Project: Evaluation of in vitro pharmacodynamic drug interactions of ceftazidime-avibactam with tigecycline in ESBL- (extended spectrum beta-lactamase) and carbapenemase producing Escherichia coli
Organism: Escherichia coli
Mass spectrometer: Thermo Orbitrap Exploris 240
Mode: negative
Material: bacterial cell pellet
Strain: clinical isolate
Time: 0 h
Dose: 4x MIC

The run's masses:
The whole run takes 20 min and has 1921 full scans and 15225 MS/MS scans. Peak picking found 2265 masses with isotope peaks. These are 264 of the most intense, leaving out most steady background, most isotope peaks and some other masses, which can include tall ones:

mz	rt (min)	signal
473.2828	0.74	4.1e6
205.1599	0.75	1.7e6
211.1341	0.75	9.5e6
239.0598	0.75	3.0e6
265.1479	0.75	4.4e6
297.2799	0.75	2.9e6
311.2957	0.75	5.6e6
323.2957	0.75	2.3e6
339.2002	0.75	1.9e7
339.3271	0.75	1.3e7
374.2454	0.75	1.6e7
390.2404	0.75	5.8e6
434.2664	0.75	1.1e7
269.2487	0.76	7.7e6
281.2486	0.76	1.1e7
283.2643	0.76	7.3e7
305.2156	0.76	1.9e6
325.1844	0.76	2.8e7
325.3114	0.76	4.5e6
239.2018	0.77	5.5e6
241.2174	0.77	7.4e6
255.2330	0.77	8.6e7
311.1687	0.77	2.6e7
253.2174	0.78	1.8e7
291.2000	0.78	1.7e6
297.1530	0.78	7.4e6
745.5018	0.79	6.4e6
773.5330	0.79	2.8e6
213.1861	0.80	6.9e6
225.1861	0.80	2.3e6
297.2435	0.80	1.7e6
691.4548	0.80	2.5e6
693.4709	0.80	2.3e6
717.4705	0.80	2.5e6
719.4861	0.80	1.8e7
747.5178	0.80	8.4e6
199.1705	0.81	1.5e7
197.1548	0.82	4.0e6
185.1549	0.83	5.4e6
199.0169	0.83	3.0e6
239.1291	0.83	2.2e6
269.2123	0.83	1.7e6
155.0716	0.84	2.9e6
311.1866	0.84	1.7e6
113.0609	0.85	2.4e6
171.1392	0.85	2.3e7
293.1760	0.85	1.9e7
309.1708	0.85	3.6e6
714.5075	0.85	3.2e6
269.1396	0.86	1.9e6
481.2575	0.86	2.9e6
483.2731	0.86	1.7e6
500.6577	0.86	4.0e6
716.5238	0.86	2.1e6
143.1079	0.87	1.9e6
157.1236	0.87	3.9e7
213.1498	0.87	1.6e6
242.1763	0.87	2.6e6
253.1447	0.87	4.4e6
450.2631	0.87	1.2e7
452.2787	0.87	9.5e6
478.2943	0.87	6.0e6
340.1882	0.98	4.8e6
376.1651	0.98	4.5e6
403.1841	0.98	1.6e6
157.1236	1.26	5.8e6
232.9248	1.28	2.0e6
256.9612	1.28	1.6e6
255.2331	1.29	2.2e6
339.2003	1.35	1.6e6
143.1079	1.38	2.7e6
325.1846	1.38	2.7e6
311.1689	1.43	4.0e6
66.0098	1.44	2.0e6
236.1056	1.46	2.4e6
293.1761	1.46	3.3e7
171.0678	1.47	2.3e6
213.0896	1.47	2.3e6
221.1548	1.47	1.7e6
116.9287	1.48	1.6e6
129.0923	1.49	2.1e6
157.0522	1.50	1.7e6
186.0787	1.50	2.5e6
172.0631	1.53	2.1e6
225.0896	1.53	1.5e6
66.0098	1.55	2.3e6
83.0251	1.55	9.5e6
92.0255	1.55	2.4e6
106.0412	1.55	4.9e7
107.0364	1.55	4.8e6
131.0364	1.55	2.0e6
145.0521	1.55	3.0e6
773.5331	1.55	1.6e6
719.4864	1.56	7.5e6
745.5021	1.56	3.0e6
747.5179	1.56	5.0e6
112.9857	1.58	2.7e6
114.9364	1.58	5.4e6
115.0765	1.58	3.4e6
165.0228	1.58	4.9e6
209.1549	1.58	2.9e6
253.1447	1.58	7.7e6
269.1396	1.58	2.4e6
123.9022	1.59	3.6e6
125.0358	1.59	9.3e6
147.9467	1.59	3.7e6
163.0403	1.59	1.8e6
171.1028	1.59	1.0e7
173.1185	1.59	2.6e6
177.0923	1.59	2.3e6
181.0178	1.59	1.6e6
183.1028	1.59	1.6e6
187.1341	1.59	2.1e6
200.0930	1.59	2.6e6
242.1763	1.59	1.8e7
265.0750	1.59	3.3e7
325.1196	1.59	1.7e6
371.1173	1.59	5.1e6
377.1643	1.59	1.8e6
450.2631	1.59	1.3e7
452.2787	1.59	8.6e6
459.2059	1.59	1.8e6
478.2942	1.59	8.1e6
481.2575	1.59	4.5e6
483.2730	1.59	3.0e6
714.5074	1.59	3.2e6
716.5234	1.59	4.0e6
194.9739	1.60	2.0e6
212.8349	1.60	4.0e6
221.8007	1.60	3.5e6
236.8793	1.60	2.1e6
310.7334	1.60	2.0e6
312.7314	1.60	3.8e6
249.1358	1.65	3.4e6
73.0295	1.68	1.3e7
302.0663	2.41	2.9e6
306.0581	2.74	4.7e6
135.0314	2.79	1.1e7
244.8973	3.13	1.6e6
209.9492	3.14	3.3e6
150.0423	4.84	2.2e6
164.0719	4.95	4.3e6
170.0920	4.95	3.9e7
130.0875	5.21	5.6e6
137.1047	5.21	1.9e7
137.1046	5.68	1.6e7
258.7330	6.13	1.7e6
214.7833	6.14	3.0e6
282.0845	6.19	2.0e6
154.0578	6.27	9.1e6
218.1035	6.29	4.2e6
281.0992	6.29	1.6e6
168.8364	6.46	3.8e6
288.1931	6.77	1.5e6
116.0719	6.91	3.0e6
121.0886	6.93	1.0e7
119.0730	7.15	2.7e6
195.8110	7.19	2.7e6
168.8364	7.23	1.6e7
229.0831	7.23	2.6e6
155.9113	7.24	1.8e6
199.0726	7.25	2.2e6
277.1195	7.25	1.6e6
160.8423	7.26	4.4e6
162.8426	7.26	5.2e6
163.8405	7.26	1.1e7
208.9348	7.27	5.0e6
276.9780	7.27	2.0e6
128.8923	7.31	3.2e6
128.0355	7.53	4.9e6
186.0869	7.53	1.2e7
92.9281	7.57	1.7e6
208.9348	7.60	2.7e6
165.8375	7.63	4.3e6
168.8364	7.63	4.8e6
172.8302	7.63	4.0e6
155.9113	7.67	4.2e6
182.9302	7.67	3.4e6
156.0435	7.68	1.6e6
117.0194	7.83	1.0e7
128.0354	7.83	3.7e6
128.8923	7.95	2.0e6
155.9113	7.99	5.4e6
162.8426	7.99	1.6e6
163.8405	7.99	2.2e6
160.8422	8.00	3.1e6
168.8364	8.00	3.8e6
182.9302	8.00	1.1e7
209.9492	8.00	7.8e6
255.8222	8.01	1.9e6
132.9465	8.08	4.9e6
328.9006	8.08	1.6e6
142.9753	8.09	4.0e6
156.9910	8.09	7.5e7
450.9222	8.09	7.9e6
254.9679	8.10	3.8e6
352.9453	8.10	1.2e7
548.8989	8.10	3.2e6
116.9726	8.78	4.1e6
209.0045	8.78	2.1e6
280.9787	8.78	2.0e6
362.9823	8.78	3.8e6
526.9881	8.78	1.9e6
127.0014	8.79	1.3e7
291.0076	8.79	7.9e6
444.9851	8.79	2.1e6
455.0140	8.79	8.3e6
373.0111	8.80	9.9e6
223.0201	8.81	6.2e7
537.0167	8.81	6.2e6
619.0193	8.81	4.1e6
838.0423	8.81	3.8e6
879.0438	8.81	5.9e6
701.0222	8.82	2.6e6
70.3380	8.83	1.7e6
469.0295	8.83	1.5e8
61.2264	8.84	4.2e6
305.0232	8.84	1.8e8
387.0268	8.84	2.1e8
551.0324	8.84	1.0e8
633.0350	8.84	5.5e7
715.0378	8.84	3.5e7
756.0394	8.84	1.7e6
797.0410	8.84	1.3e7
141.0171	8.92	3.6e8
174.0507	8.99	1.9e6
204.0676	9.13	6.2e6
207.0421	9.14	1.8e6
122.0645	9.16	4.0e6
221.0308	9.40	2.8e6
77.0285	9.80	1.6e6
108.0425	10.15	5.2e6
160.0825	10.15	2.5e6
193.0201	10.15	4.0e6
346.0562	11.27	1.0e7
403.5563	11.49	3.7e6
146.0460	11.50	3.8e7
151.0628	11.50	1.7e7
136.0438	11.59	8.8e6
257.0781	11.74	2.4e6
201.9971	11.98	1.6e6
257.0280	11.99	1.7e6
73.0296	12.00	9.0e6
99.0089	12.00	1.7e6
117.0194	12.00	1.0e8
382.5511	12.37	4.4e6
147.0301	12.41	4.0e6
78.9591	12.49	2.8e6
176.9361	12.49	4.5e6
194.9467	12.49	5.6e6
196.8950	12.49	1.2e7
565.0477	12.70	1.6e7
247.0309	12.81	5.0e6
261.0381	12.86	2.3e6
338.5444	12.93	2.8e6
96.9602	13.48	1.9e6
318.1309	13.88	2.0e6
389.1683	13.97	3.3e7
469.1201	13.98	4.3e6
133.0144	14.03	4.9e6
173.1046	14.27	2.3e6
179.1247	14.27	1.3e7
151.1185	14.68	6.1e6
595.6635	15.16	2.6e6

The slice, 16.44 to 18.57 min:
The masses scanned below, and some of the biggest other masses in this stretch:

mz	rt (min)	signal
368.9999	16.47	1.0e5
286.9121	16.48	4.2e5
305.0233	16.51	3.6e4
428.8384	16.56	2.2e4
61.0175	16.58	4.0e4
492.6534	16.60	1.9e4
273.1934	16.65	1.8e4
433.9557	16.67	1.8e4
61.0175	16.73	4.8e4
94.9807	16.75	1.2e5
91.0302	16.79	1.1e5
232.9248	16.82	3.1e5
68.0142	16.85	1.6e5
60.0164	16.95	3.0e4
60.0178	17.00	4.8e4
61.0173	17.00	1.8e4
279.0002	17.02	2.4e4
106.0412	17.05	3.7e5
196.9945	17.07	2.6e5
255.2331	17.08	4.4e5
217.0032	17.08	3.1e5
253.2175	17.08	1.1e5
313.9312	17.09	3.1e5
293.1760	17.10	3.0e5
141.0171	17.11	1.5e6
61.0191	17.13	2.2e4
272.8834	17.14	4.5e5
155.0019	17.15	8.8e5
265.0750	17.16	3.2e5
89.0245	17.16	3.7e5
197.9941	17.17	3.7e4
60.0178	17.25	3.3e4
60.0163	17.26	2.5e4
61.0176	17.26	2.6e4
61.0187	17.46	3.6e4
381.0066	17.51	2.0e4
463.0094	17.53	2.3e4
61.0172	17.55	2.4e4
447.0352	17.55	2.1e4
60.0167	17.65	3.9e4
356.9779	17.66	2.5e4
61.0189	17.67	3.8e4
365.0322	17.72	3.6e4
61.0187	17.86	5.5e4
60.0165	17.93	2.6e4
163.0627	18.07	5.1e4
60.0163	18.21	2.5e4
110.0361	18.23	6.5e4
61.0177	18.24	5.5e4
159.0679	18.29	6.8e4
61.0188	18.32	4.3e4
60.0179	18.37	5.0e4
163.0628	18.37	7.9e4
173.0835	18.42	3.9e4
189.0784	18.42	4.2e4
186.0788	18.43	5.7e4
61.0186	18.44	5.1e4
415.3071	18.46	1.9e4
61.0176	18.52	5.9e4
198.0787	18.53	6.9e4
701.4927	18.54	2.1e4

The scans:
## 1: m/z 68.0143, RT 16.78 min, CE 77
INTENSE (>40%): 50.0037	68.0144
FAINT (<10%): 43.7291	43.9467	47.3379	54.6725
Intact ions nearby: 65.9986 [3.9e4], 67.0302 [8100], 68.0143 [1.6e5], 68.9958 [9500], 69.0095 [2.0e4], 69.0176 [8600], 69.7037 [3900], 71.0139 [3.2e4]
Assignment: C3H2NO-; most likely C3H3NO as [M-H]-. No structure assigned.
Peak formulas, by exact mass: 68.0144 C3H2NO- precursor | 50.0037 C3N- (loss of H2O)

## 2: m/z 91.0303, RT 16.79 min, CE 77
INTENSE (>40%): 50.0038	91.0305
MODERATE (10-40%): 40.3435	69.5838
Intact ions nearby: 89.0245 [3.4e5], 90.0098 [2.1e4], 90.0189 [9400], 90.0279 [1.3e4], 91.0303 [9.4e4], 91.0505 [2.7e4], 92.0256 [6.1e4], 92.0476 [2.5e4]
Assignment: Ion formula C5H3N2-; adduct and structure open. A better scan would help confirm this.

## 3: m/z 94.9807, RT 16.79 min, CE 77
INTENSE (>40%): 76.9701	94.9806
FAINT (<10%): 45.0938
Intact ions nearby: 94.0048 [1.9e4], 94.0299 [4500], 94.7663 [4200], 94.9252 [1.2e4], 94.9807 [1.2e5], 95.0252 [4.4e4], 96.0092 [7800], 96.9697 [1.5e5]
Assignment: Ion formula CH3O3S-; adduct and structure open. A better scan would help confirm this.
Peak formulas, by exact mass: 94.9806 CH3O3S- precursor | 76.9701 CHO2S- (loss of H2O)
Ranked candidates for CH4O3S [M-H]-: 11% C=S(=O)(O)O | 6% Methanesulfonic acid, CS(=O)(=O)O | 3% hydroxymethanesulfinic acid, O=S(O)CO | 80% not listed

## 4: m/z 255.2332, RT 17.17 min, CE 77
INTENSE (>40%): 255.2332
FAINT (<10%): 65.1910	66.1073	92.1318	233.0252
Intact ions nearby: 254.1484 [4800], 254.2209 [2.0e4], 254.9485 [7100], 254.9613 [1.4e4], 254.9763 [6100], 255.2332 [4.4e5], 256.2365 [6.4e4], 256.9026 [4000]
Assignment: Ion formula probably C16H31O2-. A better scan would help confirm this.

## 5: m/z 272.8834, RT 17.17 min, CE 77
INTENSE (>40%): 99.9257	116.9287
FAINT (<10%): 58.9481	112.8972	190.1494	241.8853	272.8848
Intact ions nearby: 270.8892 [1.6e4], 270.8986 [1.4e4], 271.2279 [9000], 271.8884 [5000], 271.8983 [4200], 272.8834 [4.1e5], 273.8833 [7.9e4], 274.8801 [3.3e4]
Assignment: Reads as inorganic or metal-containing ion. A better scan would help confirm this.

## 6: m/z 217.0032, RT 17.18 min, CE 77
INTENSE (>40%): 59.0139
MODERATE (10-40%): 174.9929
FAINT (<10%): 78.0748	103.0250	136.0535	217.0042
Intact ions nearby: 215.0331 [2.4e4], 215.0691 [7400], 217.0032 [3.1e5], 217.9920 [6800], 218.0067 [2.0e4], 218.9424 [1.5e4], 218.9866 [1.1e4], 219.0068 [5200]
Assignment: Formula candidates: C4H11O6P2- 0.12; C5H5N4O4S- 0.08. Precursor loses C2H2O to 174.9929.

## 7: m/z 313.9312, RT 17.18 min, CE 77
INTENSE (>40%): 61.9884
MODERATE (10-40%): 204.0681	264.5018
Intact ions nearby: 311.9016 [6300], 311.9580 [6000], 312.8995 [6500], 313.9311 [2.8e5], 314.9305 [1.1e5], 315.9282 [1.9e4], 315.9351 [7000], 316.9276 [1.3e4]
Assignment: Reads as inorganic or metal-containing ion. A better scan would help confirm this.

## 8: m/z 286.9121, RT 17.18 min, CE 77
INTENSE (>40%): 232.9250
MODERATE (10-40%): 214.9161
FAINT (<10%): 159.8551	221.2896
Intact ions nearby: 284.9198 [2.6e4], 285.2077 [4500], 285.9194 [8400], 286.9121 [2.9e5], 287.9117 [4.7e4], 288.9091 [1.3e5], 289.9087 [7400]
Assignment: Reads as inorganic or metal-containing ion. A better scan would help confirm this.

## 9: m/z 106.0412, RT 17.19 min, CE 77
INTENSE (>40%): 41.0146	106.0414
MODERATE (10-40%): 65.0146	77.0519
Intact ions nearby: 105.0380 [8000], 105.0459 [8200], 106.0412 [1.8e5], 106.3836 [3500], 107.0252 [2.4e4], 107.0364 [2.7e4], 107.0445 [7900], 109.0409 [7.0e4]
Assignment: C5H4N3-; most likely C5H5N3 as [M-H]-. No structure assigned.
Peak formulas, by exact mass: 106.0414 C5H4N3- precursor | 65.0146 C3HN2- (loss of C2H3N)

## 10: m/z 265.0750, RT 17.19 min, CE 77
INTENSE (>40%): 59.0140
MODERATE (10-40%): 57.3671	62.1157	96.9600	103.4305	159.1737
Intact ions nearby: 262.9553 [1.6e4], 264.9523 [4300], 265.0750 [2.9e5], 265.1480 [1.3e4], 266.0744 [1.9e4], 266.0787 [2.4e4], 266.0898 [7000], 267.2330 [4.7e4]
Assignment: Ion formula probably C10H17O6S-. A better scan would help confirm this.
Peak formulas, by exact mass: 96.9600 HO4S- | 59.0140 C2H3O2-

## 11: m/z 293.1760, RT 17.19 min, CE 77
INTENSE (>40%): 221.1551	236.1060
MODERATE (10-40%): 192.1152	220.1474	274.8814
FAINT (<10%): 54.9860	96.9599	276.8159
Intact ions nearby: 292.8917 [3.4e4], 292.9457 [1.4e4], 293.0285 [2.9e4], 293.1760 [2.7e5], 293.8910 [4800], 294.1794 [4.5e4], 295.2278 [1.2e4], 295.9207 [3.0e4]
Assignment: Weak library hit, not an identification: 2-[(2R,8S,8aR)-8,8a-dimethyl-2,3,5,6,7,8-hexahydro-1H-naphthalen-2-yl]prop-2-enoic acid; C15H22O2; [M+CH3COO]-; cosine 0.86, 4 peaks. Formula candidates: C17H25O4- 0.86.

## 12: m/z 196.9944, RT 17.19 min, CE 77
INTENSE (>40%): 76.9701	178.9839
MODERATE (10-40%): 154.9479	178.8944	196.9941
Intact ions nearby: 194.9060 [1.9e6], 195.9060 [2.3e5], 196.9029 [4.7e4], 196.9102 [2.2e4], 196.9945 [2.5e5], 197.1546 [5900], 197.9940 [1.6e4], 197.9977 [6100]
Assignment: Reads as inorganic or metal-containing ion.

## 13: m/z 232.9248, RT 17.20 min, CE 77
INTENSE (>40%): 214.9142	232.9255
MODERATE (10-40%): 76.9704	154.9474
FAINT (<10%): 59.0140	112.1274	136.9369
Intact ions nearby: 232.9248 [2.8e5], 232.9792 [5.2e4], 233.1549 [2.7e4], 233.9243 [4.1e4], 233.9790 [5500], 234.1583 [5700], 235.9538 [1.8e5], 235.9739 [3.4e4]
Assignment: Reads as inorganic or metal-containing ion.

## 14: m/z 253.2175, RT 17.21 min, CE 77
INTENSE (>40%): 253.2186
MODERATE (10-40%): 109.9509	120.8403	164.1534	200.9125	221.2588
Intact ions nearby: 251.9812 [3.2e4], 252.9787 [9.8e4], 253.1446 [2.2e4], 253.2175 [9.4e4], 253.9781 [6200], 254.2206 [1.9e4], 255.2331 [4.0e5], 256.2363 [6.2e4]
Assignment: Ion formula probably C16H29O2-. Much of the strong signal is not assigned to this ion. The spectrum may be mixed.

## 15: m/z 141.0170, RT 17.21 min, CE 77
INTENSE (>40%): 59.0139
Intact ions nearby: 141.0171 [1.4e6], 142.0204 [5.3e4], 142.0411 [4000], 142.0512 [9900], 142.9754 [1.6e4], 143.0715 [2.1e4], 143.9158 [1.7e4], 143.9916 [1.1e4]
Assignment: Ion formula C4H6NaO4-; adduct and structure open. Another ion of the same compound would help confirm this.
Peak formulas, by exact mass: 59.0139 C2H3O2- (loss of C2H3NaO2)

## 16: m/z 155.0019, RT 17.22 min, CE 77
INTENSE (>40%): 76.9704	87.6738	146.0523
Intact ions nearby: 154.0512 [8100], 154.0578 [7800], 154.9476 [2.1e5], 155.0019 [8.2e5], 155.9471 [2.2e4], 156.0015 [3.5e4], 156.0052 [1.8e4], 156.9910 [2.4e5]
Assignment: Ion formula C3H7O5S-; adduct and structure open. A better scan would help confirm this.

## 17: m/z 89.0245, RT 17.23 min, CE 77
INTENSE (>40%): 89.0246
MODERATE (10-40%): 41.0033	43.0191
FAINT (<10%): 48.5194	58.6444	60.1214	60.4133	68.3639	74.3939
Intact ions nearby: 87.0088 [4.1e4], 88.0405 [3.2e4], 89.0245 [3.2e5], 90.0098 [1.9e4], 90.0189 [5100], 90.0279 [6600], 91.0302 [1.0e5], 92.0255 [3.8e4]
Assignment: Ion formula C3H5O3-; adduct and structure open.

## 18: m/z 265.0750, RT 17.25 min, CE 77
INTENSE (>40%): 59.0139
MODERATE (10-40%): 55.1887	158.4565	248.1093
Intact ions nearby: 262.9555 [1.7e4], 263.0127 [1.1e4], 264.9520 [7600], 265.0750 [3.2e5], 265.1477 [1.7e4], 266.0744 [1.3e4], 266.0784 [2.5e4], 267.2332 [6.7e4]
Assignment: Ion formula probably C10H17O6S-. A better scan would help confirm this.
Peak formulas, by exact mass: 59.0139 C2H3O2-

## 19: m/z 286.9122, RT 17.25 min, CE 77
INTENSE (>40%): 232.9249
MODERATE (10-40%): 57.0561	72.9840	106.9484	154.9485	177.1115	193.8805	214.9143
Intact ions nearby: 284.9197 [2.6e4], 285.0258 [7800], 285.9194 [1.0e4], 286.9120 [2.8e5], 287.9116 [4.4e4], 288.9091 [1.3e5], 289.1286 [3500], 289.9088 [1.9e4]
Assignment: Reads as inorganic or metal-containing ion. A better scan would help confirm this.

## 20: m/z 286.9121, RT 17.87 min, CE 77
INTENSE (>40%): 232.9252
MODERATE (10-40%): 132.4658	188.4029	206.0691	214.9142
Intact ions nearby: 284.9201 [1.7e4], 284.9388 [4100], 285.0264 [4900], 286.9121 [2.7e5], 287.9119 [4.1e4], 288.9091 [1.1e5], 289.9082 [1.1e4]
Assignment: Reads as inorganic or metal-containing ion. A better scan would help confirm this.

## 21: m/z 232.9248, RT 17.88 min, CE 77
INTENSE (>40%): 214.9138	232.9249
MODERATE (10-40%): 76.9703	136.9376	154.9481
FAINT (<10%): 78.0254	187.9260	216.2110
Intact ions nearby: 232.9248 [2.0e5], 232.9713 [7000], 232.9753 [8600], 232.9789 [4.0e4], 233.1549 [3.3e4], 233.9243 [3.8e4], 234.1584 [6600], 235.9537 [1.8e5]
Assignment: Reads as inorganic or metal-containing ion.

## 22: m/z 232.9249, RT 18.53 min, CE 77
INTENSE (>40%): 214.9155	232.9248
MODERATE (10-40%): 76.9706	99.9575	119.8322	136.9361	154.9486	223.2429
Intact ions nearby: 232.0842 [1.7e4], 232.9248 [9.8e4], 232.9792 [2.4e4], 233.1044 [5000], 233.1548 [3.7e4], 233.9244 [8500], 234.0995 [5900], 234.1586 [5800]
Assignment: Reads as inorganic or metal-containing ion.

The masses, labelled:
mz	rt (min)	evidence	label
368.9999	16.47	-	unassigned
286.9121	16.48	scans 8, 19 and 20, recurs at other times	probably an inorganic or metal-containing ion (perhaps background, or a peak's tail)
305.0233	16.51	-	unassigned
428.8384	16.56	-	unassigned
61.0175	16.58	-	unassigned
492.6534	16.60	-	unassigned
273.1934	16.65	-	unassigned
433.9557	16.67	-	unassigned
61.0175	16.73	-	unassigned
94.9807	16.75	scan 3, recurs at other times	probably CH3O3S- (perhaps background, or a peak's tail)
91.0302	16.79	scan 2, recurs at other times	probably C5H3N2- (perhaps background, or a peak's tail)
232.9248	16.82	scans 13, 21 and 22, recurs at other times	probably an inorganic or metal-containing ion (perhaps background, or a peak's tail)
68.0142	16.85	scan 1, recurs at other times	probably C3H3NO [M-H]- (perhaps background, or a peak's tail)
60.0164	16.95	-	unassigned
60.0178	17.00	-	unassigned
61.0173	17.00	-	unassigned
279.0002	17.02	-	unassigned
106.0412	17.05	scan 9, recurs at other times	probably C5H5N3 [M-H]- (perhaps background, or a peak's tail)
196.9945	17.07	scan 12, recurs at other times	probably an inorganic or metal-containing ion (perhaps background, or a peak's tail)
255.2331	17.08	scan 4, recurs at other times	tentatively C16H31O2- (perhaps background, or a peak's tail)
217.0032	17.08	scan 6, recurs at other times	unassigned (perhaps background, or a peak's tail)
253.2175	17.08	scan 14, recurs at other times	tentatively C16H29O2- (the spectrum may be mixed) (perhaps background, or a peak's tail)
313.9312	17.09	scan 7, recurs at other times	probably an inorganic or metal-containing ion (perhaps background, or a peak's tail)
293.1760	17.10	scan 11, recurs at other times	unassigned (perhaps background, or a peak's tail)
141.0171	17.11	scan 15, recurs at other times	probably C4H6NaO4- (perhaps background, or a peak's tail)
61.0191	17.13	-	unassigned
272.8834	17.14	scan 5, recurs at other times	probably an inorganic or metal-containing ion (perhaps background, or a peak's tail)
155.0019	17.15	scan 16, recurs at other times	probably C3H7O5S- (perhaps background, or a peak's tail)
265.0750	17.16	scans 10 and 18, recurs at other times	tentatively C10H17O6S- (perhaps background, or a peak's tail)
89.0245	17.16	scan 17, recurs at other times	probably C3H5O3- (perhaps background, or a peak's tail)
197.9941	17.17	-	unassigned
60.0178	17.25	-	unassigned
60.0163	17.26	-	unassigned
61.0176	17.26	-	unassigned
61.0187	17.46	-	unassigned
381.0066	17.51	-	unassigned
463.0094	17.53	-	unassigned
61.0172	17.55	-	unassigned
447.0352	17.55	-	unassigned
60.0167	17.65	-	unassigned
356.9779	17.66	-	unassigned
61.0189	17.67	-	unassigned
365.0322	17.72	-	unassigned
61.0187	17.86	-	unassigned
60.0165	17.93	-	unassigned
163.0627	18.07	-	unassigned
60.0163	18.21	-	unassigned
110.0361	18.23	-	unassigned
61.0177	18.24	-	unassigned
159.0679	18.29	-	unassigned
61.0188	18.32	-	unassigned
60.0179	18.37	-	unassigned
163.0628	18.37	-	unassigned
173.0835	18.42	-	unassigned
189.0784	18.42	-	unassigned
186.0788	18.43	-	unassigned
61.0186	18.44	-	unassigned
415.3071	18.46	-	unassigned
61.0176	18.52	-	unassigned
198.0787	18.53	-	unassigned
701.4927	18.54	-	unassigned